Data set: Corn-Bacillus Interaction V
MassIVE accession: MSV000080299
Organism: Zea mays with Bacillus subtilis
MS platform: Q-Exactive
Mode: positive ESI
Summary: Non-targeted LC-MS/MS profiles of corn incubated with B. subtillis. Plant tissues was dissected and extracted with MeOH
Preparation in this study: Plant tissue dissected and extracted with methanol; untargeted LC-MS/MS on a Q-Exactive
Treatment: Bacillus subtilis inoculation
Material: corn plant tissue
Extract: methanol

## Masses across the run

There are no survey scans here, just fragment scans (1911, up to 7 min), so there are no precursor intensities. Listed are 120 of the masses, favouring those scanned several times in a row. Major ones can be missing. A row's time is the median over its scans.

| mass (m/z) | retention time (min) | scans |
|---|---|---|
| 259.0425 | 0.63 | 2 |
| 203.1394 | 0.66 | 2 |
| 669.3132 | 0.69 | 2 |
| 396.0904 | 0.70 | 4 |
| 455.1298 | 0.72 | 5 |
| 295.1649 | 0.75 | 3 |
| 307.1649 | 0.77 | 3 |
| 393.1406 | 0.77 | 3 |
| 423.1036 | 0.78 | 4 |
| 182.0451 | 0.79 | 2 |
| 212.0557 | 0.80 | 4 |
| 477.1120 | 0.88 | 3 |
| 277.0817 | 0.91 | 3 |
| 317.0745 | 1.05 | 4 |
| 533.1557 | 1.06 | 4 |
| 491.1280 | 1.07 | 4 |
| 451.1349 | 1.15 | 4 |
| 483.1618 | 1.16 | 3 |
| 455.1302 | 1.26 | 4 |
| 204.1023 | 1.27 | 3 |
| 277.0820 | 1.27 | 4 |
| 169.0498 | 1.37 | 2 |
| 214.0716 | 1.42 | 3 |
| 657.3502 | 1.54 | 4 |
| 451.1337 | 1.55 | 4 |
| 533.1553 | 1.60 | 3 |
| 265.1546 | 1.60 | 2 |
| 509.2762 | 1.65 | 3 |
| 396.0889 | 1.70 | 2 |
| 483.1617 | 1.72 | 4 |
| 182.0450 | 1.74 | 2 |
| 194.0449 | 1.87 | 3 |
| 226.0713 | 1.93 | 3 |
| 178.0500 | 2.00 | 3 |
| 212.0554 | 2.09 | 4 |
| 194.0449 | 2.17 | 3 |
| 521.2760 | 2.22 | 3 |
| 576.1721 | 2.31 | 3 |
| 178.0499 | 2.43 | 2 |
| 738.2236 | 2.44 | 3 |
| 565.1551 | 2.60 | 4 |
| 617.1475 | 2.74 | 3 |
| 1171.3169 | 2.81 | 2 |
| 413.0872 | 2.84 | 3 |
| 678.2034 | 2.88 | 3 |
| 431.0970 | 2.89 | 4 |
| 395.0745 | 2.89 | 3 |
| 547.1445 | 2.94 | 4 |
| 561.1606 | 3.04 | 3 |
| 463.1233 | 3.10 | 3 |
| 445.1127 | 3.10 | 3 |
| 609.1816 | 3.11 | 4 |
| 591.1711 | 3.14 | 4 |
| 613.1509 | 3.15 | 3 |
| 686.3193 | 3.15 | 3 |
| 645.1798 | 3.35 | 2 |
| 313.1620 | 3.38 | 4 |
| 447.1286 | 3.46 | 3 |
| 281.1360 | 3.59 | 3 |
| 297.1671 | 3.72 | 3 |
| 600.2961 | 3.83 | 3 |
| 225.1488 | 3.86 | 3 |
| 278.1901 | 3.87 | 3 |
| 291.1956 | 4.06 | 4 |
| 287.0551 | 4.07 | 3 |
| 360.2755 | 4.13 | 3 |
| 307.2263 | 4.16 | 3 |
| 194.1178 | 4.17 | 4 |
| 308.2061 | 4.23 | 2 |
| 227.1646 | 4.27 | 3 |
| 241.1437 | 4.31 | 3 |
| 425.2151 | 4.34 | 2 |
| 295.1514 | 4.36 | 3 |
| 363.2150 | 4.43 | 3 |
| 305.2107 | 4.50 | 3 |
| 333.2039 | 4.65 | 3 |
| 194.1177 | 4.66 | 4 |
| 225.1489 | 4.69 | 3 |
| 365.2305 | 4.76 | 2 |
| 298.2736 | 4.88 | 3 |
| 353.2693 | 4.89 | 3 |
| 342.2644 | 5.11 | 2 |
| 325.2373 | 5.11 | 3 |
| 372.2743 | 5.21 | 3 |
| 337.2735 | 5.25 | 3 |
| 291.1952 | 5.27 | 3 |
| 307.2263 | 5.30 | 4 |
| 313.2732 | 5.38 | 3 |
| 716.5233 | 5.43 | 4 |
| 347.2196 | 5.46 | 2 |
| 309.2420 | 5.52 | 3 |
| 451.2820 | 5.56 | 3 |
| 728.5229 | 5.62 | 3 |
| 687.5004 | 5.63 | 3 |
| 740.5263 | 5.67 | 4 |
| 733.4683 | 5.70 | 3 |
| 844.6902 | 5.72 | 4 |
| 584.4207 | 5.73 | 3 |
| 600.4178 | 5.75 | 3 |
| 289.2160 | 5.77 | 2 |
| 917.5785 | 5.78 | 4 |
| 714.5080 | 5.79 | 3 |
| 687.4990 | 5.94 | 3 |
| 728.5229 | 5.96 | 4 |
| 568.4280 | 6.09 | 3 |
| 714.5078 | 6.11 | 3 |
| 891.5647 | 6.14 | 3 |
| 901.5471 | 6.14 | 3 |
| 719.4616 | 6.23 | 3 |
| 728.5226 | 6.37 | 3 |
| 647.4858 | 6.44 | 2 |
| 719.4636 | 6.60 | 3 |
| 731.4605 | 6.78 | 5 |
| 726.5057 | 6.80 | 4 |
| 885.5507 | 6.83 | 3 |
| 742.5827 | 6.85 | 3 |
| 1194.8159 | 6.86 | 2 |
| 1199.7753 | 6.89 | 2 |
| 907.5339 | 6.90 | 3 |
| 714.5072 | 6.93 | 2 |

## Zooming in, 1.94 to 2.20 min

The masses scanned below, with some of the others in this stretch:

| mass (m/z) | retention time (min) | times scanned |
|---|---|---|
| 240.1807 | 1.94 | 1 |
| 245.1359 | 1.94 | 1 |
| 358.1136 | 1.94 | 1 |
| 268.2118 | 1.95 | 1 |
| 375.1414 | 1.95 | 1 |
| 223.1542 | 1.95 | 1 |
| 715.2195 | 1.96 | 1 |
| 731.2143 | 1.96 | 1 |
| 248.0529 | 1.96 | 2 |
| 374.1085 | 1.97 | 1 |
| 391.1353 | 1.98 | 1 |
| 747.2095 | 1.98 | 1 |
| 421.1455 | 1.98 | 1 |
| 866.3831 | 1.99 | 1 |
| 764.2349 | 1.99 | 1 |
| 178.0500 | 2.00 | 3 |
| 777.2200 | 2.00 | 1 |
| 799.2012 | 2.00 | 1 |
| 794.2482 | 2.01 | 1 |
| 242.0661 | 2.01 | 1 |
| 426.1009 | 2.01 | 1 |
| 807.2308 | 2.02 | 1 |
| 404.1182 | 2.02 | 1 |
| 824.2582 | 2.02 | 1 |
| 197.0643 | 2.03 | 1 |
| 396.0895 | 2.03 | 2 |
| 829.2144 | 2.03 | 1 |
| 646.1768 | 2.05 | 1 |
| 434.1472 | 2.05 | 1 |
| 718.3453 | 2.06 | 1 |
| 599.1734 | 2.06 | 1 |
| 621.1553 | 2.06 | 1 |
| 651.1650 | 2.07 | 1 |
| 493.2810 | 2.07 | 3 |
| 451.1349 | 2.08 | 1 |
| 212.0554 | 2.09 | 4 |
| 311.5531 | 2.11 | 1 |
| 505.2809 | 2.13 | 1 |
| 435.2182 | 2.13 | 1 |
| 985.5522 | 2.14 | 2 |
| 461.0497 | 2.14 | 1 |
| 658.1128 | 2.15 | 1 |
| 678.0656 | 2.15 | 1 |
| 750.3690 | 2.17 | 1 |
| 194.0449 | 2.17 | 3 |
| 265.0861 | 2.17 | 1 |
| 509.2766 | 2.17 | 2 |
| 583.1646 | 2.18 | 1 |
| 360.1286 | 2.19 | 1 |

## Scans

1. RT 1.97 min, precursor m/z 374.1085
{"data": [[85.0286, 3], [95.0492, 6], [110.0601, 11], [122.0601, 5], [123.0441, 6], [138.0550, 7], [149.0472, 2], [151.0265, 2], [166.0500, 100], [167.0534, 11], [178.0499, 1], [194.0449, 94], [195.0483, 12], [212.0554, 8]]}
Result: Neutral losses: C6H12O6 (a hexose) to 194.0449. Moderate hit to DIMBOA + O-Hex, COc1ccc2c(c1)OC(OC1OC(CO)C(O)C(O)C1O)C(=O)N2O; C15H19NO10 as [M+H]+. The formula is firmer than the structure.

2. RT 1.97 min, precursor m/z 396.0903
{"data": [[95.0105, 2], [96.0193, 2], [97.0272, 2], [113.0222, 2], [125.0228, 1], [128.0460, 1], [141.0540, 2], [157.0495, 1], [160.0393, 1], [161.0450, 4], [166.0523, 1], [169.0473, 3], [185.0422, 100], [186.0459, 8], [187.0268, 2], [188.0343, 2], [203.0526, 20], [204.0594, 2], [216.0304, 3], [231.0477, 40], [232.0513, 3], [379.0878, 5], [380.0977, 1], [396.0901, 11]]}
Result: Elutes with scan 1, and the two masses fit one molecule, C15H19NO10, as [M+H]+ there and [M+Na]+ here. Assigned product ions: 231.0477 C7H12NaO7+, 203.0526 C6H12NaO6+, 185.0422 C6H10NaO5+. [M+Na]+ of C15H19NO10; probably DIMBOA + O-Hex, COc1ccc2c(c1)OC(OC1OC(CO)C(O)C(O)C1O)C(=O)N2O or a near isomer. (p = 0.86)

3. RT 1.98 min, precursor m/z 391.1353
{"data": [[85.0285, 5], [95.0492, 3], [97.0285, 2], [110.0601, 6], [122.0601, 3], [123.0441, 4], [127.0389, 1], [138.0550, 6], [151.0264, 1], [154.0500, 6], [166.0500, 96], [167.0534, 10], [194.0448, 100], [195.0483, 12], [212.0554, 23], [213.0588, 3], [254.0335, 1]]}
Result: Appears at about the same time as scan 2, and the two masses fit one molecule, C15H19NO10, as [M+Na]+ there and [M+NH4]+ here. Peaks explained: 212.0554 C9H10NO5+, 194.0448 C9H8NO4+, 166.0500 C8H8NO3+, 110.0601 C6H8NO+. [M+NH4]+ of C15H19NO10: DIMBOA + O-Hex, COc1ccc2c(c1)OC(OC1OC(CO)C(O)C(O)C1O)C(=O)N2O, or an isomer much like it. (p = 0.90)

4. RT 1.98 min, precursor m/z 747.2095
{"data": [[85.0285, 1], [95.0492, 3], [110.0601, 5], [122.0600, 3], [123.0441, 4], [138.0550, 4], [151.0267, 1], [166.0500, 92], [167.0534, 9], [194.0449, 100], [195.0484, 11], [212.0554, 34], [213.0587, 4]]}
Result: Elutes with scan 1, and the two masses fit one molecule, C15H19NO10, as [M+H]+ there and [2M+H]+ here. So this ion is probably C30H39N2O20+.

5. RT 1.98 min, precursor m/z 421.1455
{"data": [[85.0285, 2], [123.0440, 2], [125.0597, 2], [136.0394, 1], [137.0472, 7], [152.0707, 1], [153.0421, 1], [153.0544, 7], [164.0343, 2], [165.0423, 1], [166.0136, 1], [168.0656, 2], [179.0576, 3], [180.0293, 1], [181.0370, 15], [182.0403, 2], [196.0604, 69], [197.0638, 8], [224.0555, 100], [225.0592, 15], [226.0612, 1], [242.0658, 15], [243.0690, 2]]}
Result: Assigned product ions: 242.0658 C10H12NO6+, 224.0555 C10H10NO5+, 196.0604 C9H10NO4+. [M+NH4]+ of C16H21NO11; probably COc1ccc2c(c1OC)OC(OC1OC(CO)C(O)C(O)C1O)C(=O)N2O or a near isomer. (p = 0.72)

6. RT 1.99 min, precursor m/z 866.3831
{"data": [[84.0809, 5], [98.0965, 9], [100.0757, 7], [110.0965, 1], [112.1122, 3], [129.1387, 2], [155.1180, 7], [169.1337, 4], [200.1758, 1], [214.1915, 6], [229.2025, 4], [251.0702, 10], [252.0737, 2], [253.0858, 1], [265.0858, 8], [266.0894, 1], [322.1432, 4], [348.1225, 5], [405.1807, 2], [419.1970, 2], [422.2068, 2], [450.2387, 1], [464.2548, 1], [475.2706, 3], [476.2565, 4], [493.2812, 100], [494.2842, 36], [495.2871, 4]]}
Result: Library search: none. Formula: undetermined. Low-mass fragments fit 155.1180 C8H15N2O+, 100.0757 C5H10NO+, 98.0965 C6H12N+.

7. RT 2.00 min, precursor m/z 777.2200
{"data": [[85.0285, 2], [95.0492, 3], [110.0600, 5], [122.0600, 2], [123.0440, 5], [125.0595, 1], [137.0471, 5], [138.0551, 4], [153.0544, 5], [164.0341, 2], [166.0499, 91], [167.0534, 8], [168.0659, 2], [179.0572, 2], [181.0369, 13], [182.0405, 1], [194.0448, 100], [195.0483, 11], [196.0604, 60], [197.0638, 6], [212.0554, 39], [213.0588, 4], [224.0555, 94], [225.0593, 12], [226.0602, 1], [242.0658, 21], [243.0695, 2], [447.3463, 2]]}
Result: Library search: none. Formula: undetermined. Low-mass fragments fit 123.0440 C7H7O2+, 110.0600 C6H8NO+.

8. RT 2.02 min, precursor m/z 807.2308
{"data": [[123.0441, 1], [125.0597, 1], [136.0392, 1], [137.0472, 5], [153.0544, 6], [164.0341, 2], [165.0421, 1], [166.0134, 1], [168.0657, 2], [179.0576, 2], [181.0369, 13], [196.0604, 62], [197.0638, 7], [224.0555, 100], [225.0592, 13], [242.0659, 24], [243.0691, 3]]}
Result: Elutes with scan 5, and the two masses fit one molecule, C16H21NO11, as [M+NH4]+ there and [2M+H]+ here. So this ion is probably C32H43N2O22+.

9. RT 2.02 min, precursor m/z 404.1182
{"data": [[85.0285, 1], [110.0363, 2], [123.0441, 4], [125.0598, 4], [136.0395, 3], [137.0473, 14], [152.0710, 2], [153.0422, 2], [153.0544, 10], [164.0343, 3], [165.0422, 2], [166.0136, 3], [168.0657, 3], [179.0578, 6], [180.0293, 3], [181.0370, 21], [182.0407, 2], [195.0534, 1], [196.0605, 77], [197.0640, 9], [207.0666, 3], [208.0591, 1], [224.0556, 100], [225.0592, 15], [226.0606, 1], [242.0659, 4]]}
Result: Appears at about the same time as scan 5, and the two masses fit one molecule, C16H21NO11, as [M+NH4]+ there and [M+H]+ here. [M+H]+ of C16H21NO11; a weak lead is COc1ccc2c(c1OC)OC(OC1OC(CO)C(O)C(O)C1O)C(=O)N2O or something close to it. (p = 0.58) Likely class: Organooxygen compounds.

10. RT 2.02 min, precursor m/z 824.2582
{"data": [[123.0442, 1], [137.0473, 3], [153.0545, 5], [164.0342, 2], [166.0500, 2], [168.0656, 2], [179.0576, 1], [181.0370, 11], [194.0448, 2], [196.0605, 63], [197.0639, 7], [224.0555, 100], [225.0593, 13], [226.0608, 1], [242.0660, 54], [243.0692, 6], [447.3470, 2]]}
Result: Elutes with scan 5, and the two masses fit one molecule, C16H21NO11, as [M+NH4]+ there and [2M+NH4]+ here. That would make the ion C32H46N3O22+.

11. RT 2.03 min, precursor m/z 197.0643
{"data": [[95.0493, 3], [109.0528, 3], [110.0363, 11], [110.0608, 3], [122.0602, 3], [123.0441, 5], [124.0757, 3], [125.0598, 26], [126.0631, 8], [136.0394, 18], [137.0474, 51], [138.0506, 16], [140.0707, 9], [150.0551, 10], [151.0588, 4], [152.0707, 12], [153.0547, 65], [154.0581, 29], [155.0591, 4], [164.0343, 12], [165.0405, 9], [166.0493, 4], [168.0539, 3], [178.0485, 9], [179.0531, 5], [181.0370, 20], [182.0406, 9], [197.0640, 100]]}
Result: Likely formula C9H9NO4 ([M+H]+, ion C9H10NO4+). The selected precursor is its M+1 isotope peak. (p = 0.89)

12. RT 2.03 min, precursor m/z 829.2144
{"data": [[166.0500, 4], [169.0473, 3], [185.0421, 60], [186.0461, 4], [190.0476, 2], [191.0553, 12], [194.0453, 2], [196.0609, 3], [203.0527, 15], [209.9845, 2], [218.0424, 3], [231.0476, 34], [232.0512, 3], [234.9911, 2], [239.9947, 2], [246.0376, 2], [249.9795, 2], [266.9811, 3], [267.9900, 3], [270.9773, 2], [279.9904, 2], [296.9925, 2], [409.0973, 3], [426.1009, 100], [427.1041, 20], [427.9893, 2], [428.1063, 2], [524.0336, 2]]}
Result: Appears at about the same time as scan 5, and the two masses fit one molecule, C16H21NO11, as [M+NH4]+ there and [2M+Na]+ here. That would make the ion C32H42N2NaO22+.

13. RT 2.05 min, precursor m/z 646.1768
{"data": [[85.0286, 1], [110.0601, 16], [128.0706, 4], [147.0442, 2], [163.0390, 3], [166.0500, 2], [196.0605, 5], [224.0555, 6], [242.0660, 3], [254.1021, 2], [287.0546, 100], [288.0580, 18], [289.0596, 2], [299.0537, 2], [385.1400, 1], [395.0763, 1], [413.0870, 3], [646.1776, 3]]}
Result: Best ion formula, uncertain: C30H32NO15+. This ion alone may not settle the call. (p = 0.68)

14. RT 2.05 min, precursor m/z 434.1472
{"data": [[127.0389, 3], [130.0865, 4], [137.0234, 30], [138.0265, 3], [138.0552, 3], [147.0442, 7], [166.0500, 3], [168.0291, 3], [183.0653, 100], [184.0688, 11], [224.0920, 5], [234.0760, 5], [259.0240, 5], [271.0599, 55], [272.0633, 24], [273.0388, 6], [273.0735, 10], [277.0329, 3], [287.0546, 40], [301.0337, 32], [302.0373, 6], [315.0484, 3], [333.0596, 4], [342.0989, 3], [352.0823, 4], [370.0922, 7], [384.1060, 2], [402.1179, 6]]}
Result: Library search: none. Ranked ion formulas (unconfirmed): C20H25N3O6P+, score 0.56. Top candidate: [M+H]+ of C20H24N3O6P. If C20H25N3O6P+: assigned product ions: 147.0442 C9H7O2+, 137.0234 C7H5O3+.

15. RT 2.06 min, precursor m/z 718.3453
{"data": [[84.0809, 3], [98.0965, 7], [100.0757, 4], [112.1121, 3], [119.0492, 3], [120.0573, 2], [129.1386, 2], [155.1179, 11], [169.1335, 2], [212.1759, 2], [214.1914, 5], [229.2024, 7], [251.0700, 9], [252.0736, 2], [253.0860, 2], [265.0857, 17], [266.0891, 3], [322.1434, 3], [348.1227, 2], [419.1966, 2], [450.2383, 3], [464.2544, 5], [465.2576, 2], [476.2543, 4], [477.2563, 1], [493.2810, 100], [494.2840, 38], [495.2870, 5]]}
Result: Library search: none. Ranked ion formulas (unconfirmed): C39H52N5O4S2+, score 0.22. Low-mass fragments fit 155.1179 C8H15N2O+, 98.0965 C6H12N+.

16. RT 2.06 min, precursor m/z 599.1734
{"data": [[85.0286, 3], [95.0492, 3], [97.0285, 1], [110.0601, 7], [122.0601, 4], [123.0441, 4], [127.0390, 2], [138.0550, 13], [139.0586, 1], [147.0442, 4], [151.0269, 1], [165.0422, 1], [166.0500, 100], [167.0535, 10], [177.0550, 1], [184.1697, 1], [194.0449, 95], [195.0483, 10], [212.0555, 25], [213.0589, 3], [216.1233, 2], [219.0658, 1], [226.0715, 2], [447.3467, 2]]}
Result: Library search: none. Formula: undetermined. Low-mass fragments fit 138.0550 C7H8NO2+, 110.0601 C6H8NO+.

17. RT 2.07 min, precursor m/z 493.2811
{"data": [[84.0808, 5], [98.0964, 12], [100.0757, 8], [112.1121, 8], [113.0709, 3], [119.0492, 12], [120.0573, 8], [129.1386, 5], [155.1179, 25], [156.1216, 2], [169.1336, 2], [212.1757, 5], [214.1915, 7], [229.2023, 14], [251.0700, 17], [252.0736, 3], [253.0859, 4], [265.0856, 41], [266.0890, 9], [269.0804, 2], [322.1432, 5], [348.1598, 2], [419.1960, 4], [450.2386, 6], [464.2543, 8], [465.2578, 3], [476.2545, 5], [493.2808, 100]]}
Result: Fragments: 265.0856 C17H13O3+, 251.0700 C16H11O3+, 229.2023 C11H25N4O+, 155.1179 C8H15N2O+, 119.0492 C8H7O+, 98.0964 C6H12N+. [M+H]+ of C28H36N4O4; a weak lead is O=C1C2c3cc(ccc3OC2c2ccc(O)cc2)C2CC(O)=NCCCN1CCCCNCCCN2 or something close to it. (p = 0.52).
Structure candidates for C28H36N4O4 [M+H]+, most likely first:
O=C1C2c3cc(ccc3OC2c2ccc(O)cc2)C2CC(O)=NCCCN1CCCCNCCCN2 0.35
O=C1CC2NCCCNCCCCN(CCCN1)C(=O)C=Cc1ccc(O)c(c1)Oc1ccc2cc1 0.12
O=C1CC2NCCCNCCCCN(CCCN1)C(=O)C1c3c(cccc32)OC1c1ccc(O)cc1 0.11
O=C1CC2NCCCCNCCCN(CCCN1)C(=O)C1c3cc2ccc3OC1c1ccc(O)cc1 0.06
other 0.36

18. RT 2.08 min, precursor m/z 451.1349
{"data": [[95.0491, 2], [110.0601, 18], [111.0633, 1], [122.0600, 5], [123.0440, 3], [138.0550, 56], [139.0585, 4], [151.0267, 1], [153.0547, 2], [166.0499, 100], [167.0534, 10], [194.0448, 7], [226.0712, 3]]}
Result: Assigned ions: 166.0499 C8H8NO3+, 138.0550 C7H8NO2+, 110.0601 C6H8NO+. Best ion formula, uncertain: C20H23N2O10+. (p = 0.72)

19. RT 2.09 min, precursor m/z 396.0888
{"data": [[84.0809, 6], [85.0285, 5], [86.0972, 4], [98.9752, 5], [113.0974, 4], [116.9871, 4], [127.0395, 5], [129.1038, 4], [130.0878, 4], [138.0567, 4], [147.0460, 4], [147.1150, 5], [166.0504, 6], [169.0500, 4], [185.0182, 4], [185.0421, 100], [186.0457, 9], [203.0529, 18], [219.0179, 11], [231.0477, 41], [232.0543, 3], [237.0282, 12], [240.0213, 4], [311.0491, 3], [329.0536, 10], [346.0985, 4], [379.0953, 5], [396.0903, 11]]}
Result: Elutes with scan 1, and the two masses fit one molecule, C15H19NO10, as [M+H]+ there and [M+Na]+ here. [M+Na]+ of C15H19NO10; a weak lead is DIMBOA + O-Hex, COc1ccc2c(c1)OC(OC1OC(CO)C(O)C(O)C1O)C(=O)N2O or something close to it. A better scan would help confirm this. (p = 0.53)

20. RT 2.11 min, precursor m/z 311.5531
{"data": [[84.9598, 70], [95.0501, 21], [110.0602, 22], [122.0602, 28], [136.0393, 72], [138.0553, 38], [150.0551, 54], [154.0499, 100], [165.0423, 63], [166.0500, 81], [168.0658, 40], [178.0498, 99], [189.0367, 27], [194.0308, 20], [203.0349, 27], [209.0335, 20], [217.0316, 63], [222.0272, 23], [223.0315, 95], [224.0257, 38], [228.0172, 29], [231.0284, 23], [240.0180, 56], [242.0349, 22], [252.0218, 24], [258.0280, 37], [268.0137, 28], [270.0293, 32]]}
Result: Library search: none. Formula: undetermined. Low-mass fragments fit 110.0602 C6H8NO+.

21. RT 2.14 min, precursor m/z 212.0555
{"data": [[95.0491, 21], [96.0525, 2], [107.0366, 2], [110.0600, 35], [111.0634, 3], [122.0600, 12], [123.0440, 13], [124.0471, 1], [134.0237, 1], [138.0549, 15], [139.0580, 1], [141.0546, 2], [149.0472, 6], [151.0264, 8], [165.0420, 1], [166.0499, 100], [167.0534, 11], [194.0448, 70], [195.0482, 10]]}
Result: Assigned ions: 194.0448 C9H8NO4+, 166.0499 C8H8NO3+, 110.0600 C6H8NO+, 95.0491 C6H7O+. [M+H]+ of C9H9NO5, probably DIMBOA, COc1ccc2c(c1)OC(O)C(=O)N2O. (p = 0.80).
Structure candidates for C9H9NO5 [M+H]+, most likely first:
DIMBOA, COc1ccc2c(c1)OC(O)C(=O)N2O 0.80
other 0.20

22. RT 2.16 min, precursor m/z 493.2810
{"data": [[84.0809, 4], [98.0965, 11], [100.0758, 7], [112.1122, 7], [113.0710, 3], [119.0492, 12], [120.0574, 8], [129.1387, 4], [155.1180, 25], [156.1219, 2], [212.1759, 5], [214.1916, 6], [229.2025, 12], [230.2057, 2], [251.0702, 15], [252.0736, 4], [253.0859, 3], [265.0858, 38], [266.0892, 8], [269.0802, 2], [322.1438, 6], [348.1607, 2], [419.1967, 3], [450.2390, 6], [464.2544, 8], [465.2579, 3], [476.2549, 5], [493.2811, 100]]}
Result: Assigned ions: 265.0858 C17H13O3+, 155.1180 C8H15N2O+. [M+H]+ of C28H36N4O4; a weak lead is O=C1C2c3cc(ccc3OC2c2ccc(O)cc2)C2CC(O)=NCCCN1CCCCNCCCN2 or something close to it. (p = 0.52).
Structure candidates for C28H36N4O4 [M+H]+, most likely first:
O=C1C2c3cc(ccc3OC2c2ccc(O)cc2)C2CC(O)=NCCCN1CCCCNCCCN2 0.35
O=C1CC2NCCCNCCCCN(CCCN1)C(=O)C=Cc1ccc(O)c(c1)Oc1ccc2cc1 0.12
O=C1CC2NCCCNCCCCN(CCCN1)C(=O)C1c3c(cccc32)OC1c1ccc(O)cc1 0.11
O=C1CC2NCCCCNCCCN(CCCN1)C(=O)C1c3cc2ccc3OC1c1ccc(O)cc1 0.06
other 0.36

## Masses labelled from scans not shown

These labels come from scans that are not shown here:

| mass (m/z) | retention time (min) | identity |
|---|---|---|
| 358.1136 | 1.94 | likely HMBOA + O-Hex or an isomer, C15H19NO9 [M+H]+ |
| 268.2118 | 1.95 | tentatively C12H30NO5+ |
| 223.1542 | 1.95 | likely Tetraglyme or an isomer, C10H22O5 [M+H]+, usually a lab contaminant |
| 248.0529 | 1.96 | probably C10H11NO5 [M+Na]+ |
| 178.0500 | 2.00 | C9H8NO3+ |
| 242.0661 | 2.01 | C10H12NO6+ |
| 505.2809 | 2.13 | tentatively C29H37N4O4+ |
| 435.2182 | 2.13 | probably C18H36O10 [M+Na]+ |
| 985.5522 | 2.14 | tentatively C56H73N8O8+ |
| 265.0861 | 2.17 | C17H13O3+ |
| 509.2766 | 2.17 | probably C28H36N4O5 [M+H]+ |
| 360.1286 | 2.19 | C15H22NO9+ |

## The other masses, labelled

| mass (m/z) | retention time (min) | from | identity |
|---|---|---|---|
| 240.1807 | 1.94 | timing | probably [M+NH4]+ of the molecule that gives 223.1542 (likely Tetraglyme or an isomer), usually a lab contaminant |
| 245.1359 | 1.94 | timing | probably [M+Na]+ of the molecule that gives 223.1542 (likely Tetraglyme or an isomer), usually a lab contaminant |
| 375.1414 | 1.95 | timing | probably [M+NH4]+ of the molecule that gives 358.1136 (likely HMBOA + O-Hex or an isomer) |
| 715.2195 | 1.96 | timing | probably [2M+H]+ of the molecule that gives 358.1136 (likely HMBOA + O-Hex or an isomer) |
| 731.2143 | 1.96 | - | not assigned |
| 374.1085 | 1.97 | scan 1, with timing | probably [M+H]+ of the molecule that gives 391.1353 (DIMBOA + O-Hex or an isomer) |
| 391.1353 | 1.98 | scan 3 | DIMBOA + O-Hex or an isomer, C15H19NO10 [M+NH4]+ |
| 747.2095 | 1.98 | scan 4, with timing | probably [2M+H]+ of the molecule that gives 391.1353 (DIMBOA + O-Hex or an isomer) |
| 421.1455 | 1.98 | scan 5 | likely COc1ccc2c(c1OC)OC(OC1OC(CO)C(O)C(O)C1O)C(=O)N2O or an isomer, C16H21NO11 [M+NH4]+ |
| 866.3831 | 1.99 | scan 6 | not assigned |
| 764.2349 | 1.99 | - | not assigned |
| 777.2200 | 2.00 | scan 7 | not assigned |
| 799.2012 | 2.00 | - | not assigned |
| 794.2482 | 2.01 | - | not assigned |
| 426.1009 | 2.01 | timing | probably [M+Na]+ of the molecule that gives 421.1455 (C16H21NO11) |
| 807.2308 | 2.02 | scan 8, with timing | probably [2M+H]+ of the molecule that gives 421.1455 (C16H21NO11) |
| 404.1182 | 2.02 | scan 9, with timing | probably [M+H]+ of the molecule that gives 421.1455 (C16H21NO11) |
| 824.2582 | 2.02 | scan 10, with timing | probably [2M+NH4]+ of the molecule that gives 421.1455 (C16H21NO11) |
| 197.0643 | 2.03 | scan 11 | perhaps an isotope peak of C9H10NO4+ |
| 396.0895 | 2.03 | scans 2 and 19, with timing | probably [M+Na]+ of the molecule that gives 391.1353 (DIMBOA + O-Hex or an isomer) |
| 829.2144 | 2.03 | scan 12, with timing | probably [2M+Na]+ of the molecule that gives 421.1455 (C16H21NO11) |
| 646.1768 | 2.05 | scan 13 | tentatively C30H32NO15+ |
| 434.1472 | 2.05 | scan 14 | not assigned |
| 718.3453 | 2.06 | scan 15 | not assigned |
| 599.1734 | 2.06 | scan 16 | not assigned |
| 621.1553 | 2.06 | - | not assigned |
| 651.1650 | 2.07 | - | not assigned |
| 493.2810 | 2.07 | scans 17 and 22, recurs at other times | tentatively O=C1C2c3cc(ccc3OC2c2ccc(O)cc2)C2CC(O)=NCCCN1CCCCNCCCN2 or an isomer, C28H36N4O4 [M+H]+ (perhaps background, or a peak's tail) |
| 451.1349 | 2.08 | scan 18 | tentatively C20H23N2O10+ |
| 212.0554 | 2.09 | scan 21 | likely DIMBOA, C9H9NO5 [M+H]+ |
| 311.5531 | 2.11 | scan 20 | not assigned |
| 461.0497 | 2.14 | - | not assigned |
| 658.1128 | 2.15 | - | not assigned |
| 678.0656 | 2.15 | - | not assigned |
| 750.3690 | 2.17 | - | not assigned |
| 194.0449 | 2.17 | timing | probably [M+H-H2O]+ of the molecule that gives 212.0554 (likely DIMBOA) |
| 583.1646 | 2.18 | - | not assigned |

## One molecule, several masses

- At 1.94 min, 3 masses probably come from one molecule, likely HMBOA + O-Hex or an isomer (C15H19NO9): 358.1136 [M+H]+, 375.1414 [M+NH4]+ and 715.2195 [2M+H]+.
- At 1.95 min, 3 masses probably come from one molecule, likely Tetraglyme or an isomer (C10H22O5), usually a lab contaminant: 223.1542 [M+H]+, 245.1359 [M+Na]+ and 240.1807 [M+NH4]+.
- At 1.98 min, 4 masses probably come from one molecule, DIMBOA + O-Hex or an isomer (C15H19NO10): 391.1353 [M+NH4]+, 374.1085 [M+H]+, 396.0895 [M+Na]+ and 747.2095 [2M+H]+.
- At 1.98 min, 6 masses probably come from one molecule, likely COc1ccc2c(c1OC)OC(OC1OC(CO)C(O)C(O)C1O)C(=O)N2O or an isomer (C16H21NO11): 421.1455 [M+NH4]+, 404.1182 [M+H]+, 426.1009 [M+Na]+, 807.2308 [2M+H]+, 829.2144 [2M+Na]+ and 824.2582 [2M+NH4]+.
- At 2.09 min, 2 masses probably come from one molecule, likely DIMBOA (C9H9NO5): 212.0554 [M+H]+ and 194.0449 [M+H-H2O]+.